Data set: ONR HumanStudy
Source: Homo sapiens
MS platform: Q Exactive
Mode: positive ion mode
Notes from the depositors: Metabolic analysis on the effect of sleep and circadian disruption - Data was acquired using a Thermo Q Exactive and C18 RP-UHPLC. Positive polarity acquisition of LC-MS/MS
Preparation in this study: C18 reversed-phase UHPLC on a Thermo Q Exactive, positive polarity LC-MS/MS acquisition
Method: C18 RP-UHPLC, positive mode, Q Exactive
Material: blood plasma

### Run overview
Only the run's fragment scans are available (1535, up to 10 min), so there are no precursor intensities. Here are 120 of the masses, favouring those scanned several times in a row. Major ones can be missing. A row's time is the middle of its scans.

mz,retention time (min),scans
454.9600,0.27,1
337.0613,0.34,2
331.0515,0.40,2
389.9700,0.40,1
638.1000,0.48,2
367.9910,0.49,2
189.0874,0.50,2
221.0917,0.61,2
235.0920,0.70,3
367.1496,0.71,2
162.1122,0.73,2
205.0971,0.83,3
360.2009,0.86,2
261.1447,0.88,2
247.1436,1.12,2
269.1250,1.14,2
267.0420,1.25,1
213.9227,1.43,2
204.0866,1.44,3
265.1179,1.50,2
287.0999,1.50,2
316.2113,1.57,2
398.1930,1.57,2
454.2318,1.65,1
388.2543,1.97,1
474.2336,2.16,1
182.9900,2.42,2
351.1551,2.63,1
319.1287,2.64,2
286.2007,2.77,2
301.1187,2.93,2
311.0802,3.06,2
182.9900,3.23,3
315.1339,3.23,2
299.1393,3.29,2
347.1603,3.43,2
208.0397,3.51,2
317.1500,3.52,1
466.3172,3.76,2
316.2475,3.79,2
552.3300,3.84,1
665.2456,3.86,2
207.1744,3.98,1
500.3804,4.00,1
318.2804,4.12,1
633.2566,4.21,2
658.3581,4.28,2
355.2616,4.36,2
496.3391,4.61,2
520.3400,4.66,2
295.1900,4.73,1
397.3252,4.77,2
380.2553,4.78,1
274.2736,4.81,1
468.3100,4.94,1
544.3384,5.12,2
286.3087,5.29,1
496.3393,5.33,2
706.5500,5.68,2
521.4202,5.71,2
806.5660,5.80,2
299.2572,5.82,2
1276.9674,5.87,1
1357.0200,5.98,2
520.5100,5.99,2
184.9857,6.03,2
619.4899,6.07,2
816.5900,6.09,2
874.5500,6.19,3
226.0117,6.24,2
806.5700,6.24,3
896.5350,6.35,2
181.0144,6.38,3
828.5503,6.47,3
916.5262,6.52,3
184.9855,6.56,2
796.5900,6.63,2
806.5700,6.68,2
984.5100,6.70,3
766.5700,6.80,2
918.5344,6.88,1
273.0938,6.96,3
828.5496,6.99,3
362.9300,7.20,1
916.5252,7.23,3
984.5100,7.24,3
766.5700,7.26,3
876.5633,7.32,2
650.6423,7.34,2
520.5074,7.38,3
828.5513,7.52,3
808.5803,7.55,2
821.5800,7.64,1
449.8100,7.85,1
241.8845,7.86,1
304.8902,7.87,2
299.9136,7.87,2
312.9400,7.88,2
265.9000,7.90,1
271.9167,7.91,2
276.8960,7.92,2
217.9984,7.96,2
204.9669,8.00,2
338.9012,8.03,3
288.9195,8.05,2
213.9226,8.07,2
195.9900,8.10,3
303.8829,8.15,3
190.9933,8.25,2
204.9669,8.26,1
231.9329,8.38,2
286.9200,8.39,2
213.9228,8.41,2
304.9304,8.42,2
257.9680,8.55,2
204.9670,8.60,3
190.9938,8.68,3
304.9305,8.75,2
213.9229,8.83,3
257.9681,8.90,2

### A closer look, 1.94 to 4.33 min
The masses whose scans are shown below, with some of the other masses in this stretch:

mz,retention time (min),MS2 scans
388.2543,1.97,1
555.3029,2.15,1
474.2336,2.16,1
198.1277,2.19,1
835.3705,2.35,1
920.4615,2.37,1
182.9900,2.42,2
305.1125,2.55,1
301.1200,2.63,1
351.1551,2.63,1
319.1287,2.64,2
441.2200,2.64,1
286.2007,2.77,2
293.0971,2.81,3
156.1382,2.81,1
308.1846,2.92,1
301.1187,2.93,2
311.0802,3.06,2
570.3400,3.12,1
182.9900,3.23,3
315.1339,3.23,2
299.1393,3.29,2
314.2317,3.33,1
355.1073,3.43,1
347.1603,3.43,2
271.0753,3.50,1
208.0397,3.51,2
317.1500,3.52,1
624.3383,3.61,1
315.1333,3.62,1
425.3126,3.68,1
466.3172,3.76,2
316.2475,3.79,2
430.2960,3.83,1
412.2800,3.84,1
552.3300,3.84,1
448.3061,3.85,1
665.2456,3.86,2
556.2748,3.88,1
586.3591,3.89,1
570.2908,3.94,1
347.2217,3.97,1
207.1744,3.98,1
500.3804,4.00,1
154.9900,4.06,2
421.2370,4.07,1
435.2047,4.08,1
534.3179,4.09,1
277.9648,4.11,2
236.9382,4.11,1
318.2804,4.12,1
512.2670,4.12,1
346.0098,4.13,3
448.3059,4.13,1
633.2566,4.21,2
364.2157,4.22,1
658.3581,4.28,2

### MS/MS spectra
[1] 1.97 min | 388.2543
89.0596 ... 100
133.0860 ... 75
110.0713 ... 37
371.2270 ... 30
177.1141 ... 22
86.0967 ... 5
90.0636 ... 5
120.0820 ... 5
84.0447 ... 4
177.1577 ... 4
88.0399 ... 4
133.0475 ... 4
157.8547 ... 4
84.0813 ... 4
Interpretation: Ion formula C16H38NO9+; adduct and structure open. Class: Organooxygen compounds.
Peaks:
  371.2270: C16H35O9+ (loss of NH3)
  177.1141: C11H15NO+•
  133.0860: C6H13O3+
  89.0596: C4H9O2+

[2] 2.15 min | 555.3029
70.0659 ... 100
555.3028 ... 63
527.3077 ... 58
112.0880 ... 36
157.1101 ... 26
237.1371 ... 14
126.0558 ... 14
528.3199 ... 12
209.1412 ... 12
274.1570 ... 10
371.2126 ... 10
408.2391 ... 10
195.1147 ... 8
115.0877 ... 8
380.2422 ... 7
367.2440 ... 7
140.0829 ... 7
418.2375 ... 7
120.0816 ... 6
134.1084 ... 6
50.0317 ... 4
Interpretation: Ion C27H39N8O5+, likely [M+H]+ of C27H38N8O5; structure open.
Candidates, with the chance of each:
  NC(N)=NCCCC(N)C(=O)N1CCCC1C(=O)N1CCCC1C(=O)NCC(=O)NC(Cc1ccccc1)C(=O)O as [M+H-H2O]+ (0.06)
  N=C(N)NCCCC1NC(=O)C2CCCN2C(=O)C(Cc2ccccc2)NC(=O)CNC(=O)C2CCCN2C1=O as [M+H]+ (in silico) (0.06)
  N=C(N)NCCCC(N)C(=O)N1CCCC1C(=O)N1CCCC1C(=O)NC(Cc1c[nH]c2ccccc12)C(=O)O as [M+H]+ (in silico) (0.03)
  other (0.85)
Peaks:
  555.3028: C27H39N8O5+ (precursor)
  527.3077: C26H39N8O4+ (loss of CO)
  418.2375: C23H28N7O+
  408.2391: C23H30N5O2+
  237.1371: C16H17N2+
  126.0558: C6H8NO2+
  120.0816: C8H10N+
  115.0877: C5H11N2O+
  70.0659: C4H8N+

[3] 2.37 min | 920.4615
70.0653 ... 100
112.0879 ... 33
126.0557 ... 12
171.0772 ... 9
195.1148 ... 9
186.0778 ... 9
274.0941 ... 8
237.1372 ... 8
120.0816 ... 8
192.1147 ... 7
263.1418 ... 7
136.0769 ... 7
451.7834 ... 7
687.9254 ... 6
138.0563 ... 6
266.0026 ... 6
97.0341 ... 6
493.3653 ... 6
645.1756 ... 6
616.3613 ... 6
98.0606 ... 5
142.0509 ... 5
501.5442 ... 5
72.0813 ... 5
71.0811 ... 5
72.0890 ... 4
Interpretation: Ion C44H62N11O11+, likely [M+H]+ of C44H61N11O11; structure open. Class: Polypeptides.
Candidates for C44H61N11O11 [M+H]+, with the chance of each:
  NC(N)=NCCCC(N)C(=O)N1CCCC1C(=O)N1CC(O)CC1C(=O)NCC(=O)NC(Cc1ccccc1)C(=O)NC(CO)C(=O)N1CCCC1C(=O)NC(Cc1ccccc1)C(=O)O (0.28)
  NC(N)=NCCCC(N)C(=O)N1CCCC1C(=O)N1CCCC1C(=O)NCC(=O)NC(Cc1ccc(O)cc1)C(=O)NC(CO)C(=O)N1CCCC1C(=O)NC(Cc1ccccc1)C(=O)O (0.07)
  NC(N)=NCCCC(N)C(=O)N1CCCC1C(=O)N1CCCC1C(=O)NCC(=O)NC(Cc1ccccc1)C(=O)NC(CO)C(=O)N1CCCC1C(=O)NC(Cc1ccc(O)cc1)C(=O)O (0.04)
  other (0.61)
Peaks:
  237.1372: C16H17N2+
  186.0778: C9H8N5+
  171.0772: C7H11N2O3+
  142.0509: C6H8NO3+
  136.0769: C8H10NO+
  126.0557: C6H8NO2+
  120.0816: C8H10N+
  98.0606: C5H8NO+
  72.0813: C4H10N+
  70.0653: C4H8N+

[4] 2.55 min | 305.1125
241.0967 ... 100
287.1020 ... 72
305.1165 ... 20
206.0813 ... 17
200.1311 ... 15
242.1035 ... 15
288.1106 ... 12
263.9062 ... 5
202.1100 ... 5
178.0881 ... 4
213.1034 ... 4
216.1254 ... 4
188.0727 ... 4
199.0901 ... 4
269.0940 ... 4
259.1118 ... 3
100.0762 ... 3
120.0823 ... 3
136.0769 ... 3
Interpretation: Ion C15H17N2O5+, likely [M+H]+ of C15H16N2O5; structure open.
Peaks:
  305.1165: C15H17N2O5+ (precursor)
  288.1106: C15H16N2O4+•
  287.1020: C15H15N2O4+ (loss of H2O)
  241.0967: C14H13N2O2+ (loss of CH2O2 + H2O)
  213.1034: C13H13N2O+ (loss of C2H4O4)
  206.0813: C11H12NO3+ (loss of C4H5NO2)
  200.1311: C13H16N2+•

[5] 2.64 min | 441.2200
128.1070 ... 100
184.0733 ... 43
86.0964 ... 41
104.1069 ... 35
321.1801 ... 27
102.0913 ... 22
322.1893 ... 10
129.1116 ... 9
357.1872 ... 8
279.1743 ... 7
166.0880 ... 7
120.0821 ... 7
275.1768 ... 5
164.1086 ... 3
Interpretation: By mass alone: 104.1069 C5H14NO+, 86.0964 C5H12N+. Possible markers: 104.1069 (choline).

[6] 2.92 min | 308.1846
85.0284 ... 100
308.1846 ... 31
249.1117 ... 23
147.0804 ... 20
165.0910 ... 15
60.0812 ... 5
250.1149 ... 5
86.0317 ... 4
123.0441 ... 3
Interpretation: Ion formula C17H26NO4+; adduct and structure open.
Peaks:
  308.1846: C17H26NO4+ (precursor)
  249.1117: C14H17O4+ (loss of C3H9N)
  165.0910: C10H13O2+
  147.0804: C10H11O+
  85.0284: C4H5O2+
  60.0812: C3H10N+

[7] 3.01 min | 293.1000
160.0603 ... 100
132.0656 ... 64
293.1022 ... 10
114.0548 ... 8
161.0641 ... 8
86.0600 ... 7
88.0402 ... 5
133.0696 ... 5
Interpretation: Ion formula probably C10H17N2O8+. This scan alone may not settle the call.
Candidates for C10H16N2O8 [M+H]+, with the chance of each:
  EDTA, O=C(O)CN(CCN(CC(=O)O)CC(=O)O)CC(=O)O (0.43)
  other (0.57)
Peaks:
  160.0603: C6H10NO4+
  132.0656: C5H10NO3+
  114.0548: C5H8NO2+
  88.0402: C3H6NO2+
  86.0600: C4H8NO+

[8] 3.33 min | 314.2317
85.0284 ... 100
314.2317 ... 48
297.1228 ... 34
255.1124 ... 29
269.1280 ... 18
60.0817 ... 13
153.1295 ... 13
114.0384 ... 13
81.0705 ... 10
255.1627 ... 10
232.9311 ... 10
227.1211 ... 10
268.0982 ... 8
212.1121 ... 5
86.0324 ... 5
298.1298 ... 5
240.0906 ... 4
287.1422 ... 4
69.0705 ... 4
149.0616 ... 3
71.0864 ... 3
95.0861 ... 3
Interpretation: Ion formula C17H32NO4+; adduct and structure open.
Peaks:
  314.2317: C17H32NO4+ (precursor)
  85.0284: C4H5O2+
  81.0705: C6H9+
  60.0817: C3H10N+

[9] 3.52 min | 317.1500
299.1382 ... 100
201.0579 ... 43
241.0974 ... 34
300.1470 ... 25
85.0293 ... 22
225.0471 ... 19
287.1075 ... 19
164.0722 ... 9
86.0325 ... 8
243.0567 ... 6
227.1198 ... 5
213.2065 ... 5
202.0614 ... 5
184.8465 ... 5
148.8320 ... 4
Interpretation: Ion C17H21N2O4+, likely [M+H]+ of C17H20N2O4; structure open.
Peaks:
  300.1470: C17H20N2O3+•
  299.1382: C17H19N2O3+ (loss of H2O)
  241.0974: C14H13N2O2+ (loss of C3H8O2)
  85.0293: C4H5O2+

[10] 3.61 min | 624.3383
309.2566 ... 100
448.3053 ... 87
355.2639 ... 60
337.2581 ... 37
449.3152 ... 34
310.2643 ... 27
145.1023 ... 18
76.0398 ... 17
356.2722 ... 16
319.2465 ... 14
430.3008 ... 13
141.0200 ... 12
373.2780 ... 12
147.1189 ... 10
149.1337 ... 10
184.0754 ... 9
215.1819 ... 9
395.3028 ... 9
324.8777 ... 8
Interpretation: Ion C32H50NO11+, likely [M+H]+ of C32H49NO11; structure open. Class: Steroids and steroid derivatives.
Peaks:
  449.3152: C26H43NO5+•
  448.3053: C26H42NO5+
  356.2722: C24H36O2+•
  355.2639: C24H35O2+
  337.2581: C17H37O6+
  319.2465: C17H35O5+
  310.2643: C23H34+•
  309.2566: C23H33+
  184.0754: C12H10NO+
  149.1337: C11H17+
  145.1023: C11H13+
  76.0398: C2H6NO2+

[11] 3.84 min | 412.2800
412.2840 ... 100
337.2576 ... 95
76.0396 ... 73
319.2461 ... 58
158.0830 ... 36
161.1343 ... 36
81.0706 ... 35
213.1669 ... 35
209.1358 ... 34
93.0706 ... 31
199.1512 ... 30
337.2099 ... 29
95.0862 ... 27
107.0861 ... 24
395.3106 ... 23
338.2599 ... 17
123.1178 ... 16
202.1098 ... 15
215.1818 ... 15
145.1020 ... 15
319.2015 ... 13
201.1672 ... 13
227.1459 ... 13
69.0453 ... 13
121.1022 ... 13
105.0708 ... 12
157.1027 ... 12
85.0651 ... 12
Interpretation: Formula candidates: C21H38N3O5+ 0.13. By mass alone: 145.1020 C11H13+, 123.1178 C9H15+, 121.1022 C9H13+, 107.0861 C8H11+, 105.0708 C8H9+, 95.0862 C7H11+, 93.0706 C7H9+, 81.0706 C6H9+, 76.0396 C2H6NO2+, 69.0453 C3H5N2+.

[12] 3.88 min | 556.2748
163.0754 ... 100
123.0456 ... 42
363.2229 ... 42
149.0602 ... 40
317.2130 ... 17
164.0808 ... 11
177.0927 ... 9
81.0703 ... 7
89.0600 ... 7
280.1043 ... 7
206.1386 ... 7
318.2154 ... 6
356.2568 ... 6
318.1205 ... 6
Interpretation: Ion formula C27H42NO11+; adduct and structure open.
Peaks:
  356.2568: C23H34NO2+
  318.1205: C13H20NO8+
  317.2130: C20H29O3+
  280.1043: C10H18NO8+
  206.1386: C9H20NO4+
  163.0754: C10H11O2+
  149.0602: C9H9O2+
  89.0600: C4H9O2+
  81.0703: C6H9+

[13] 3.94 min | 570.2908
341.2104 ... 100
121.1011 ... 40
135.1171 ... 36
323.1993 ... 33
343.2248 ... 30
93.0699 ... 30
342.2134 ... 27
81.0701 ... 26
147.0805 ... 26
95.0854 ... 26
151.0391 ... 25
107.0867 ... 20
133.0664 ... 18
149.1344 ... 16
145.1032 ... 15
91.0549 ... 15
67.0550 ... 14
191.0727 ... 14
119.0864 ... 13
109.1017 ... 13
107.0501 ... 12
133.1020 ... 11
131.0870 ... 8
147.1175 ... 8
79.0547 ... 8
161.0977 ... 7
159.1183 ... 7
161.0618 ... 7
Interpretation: Ion C28H44NO11+, likely [M+NH4]+ of C28H40O11; structure open.
Peaks:
  343.2248: C22H31O3+
  341.2104: C22H29O3+
  191.0727: C14H9N+•
  151.0391: C8H7O3+
  147.1175: C11H15+
  147.0805: C10H11O+
  135.1171: C10H15+
  133.1020: C10H13+
  121.1011: C9H13+
  119.0864: C9H11+
  109.1017: C8H13+
  107.0867: C8H11+
  107.0501: C7H7O+
  95.0854: C7H11+
  93.0699: C7H9+
  91.0549: C7H7+
  81.0701: C6H9+
  79.0547: C6H7+
  67.0550: C5H7+

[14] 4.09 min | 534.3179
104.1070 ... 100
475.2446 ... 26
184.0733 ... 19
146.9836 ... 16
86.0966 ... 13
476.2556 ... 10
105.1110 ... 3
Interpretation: Tentatively the lipid LPC 16:0;O (C24H50NO8P, [M+Na]+).
Peaks:
  475.2446: C21H41NaO8P+ (loss of C3H9N)
  146.9836: C4H4O4P+
  104.1070: C5H14NO+
  86.0966: C5H12N+

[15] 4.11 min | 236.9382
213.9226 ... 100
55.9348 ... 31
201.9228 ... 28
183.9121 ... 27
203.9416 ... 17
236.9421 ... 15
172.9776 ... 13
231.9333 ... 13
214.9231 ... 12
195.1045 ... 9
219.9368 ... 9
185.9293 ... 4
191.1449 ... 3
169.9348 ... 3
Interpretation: Likely inorganic or metal-containing ion.

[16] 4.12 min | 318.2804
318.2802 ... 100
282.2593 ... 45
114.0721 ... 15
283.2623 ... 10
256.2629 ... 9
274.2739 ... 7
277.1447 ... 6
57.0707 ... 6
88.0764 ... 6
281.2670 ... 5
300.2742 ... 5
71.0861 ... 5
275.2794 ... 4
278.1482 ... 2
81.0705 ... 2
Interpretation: Precursor loses 2 H2O to 282.2593. By mass alone: 88.0764 C4H10NO+, 71.0861 C5H11+, 57.0707 C4H9+.

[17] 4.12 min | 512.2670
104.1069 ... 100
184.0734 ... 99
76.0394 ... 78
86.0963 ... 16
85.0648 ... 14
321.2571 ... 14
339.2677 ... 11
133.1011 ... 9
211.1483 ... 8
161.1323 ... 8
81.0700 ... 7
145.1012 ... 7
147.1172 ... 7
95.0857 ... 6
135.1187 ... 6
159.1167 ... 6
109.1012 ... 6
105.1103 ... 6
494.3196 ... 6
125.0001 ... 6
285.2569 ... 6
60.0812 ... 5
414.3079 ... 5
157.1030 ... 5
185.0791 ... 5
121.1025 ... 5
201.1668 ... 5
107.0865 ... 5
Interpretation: Formula candidates: C26H42NO7S+ 0.45. By mass alone: 161.1323 C12H17+, 159.1167 C12H15+, 147.1172 C11H15+, 145.1012 C11H13+, 133.1011 C10H13+, 109.1012 C8H13+, 104.1069 C5H14NO+, 95.0857 C7H11+, 86.0963 C5H12N+, 81.0700 C6H9+, 76.0394 C2H6NO2+, 60.0812 C3H10N+. Possible markers: 104.1069 (choline).

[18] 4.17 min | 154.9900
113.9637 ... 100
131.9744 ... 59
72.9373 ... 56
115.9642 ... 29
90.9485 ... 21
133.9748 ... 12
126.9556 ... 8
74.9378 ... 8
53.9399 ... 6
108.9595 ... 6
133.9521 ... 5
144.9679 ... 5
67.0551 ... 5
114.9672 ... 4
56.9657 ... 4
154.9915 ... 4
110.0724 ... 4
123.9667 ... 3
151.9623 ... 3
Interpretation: Likely inorganic or metal-containing ion.

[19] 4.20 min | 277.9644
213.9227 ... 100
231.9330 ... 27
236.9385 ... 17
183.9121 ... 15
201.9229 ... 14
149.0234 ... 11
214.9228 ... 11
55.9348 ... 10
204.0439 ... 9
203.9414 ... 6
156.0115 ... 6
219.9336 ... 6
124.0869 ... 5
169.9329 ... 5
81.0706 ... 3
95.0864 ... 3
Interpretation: Likely inorganic or metal-containing ion.

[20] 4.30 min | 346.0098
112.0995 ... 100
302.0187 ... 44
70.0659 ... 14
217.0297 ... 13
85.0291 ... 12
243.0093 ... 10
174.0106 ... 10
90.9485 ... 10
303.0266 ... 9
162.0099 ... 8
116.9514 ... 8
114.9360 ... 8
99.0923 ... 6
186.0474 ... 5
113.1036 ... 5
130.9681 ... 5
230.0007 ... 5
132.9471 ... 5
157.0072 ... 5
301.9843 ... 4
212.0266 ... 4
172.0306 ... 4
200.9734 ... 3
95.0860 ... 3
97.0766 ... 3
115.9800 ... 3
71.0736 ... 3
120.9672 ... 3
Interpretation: Reads as iron adduct ion (FeC10H14N2O8+). This scan alone may not settle the call.

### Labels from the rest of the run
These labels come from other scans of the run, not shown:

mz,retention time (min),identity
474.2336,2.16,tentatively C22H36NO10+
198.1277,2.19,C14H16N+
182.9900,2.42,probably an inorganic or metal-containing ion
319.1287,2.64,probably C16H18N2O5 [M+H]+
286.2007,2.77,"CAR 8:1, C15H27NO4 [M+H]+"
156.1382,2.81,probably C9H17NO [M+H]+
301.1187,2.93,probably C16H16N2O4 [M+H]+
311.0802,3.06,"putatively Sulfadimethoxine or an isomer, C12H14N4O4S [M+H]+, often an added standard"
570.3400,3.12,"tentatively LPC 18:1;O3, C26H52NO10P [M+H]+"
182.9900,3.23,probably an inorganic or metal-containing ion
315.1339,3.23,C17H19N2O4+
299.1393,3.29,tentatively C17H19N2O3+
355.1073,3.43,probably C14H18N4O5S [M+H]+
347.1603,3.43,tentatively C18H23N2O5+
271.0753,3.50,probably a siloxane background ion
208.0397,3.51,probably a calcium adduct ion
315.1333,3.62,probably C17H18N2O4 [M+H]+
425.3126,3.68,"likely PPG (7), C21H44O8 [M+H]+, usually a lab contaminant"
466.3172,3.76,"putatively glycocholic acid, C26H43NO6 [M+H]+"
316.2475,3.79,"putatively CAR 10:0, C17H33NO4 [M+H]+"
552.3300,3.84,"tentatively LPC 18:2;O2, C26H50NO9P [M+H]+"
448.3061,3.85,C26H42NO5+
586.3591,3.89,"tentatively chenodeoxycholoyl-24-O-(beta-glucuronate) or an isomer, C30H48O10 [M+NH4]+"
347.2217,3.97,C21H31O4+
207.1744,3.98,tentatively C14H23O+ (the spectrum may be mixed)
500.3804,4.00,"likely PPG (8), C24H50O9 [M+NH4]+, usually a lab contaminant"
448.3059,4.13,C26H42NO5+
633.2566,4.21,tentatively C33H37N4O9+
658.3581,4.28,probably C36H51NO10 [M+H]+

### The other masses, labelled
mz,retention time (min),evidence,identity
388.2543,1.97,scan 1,C16H38NO9+
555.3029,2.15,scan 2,probably C27H38N8O5 [M+H]+
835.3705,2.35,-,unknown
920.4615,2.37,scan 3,probably C44H61N11O11 [M+H]+
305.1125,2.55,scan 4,probably C15H16N2O5 [M+H]+
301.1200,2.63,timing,probably [M+H-H2O]+ of the molecule that gives 319.1287 (C16H18N2O5)
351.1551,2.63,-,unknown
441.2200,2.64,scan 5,unknown
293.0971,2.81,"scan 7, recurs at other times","tentatively C10H17N2O8+ (perhaps background, or a peak's tail)"
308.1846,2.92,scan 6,C17H26NO4+
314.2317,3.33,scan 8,C17H32NO4+
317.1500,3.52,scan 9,probably C17H20N2O4 [M+H]+
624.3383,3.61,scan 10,probably C32H49NO11 [M+H]+
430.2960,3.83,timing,probably [M+H-2H2O]+ of the molecule that gives 466.3172 (putatively glycocholic acid)
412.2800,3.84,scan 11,unknown
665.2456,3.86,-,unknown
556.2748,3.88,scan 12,C27H42NO11+
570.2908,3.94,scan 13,probably C28H40O11 [M+NH4]+
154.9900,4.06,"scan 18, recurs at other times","probably an inorganic or metal-containing ion (perhaps background, or a peak's tail)"
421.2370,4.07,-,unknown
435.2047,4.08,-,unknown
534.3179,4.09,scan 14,"tentatively LPC 16:0;O, C24H50NO8P [M+Na]+"
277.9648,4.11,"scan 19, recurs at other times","probably an inorganic or metal-containing ion (perhaps background, or a peak's tail)"
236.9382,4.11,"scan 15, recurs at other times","probably an inorganic or metal-containing ion (perhaps background, or a peak's tail)"
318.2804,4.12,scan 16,unknown
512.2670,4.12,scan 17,unknown
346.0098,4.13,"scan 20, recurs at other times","probably an iron adduct ion (perhaps background, or a peak's tail)"
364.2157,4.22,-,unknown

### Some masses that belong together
- At 2.64 min, 2 masses probably come from one molecule, C16H18N2O5: 319.1287 [M+H]+ and 301.1200 [M+H-H2O]+.
- At 3.76 min, 2 masses probably come from one molecule, putatively glycocholic acid (C26H43NO6): 466.3172 [M+H]+ and 430.2960 [M+H-2H2O]+.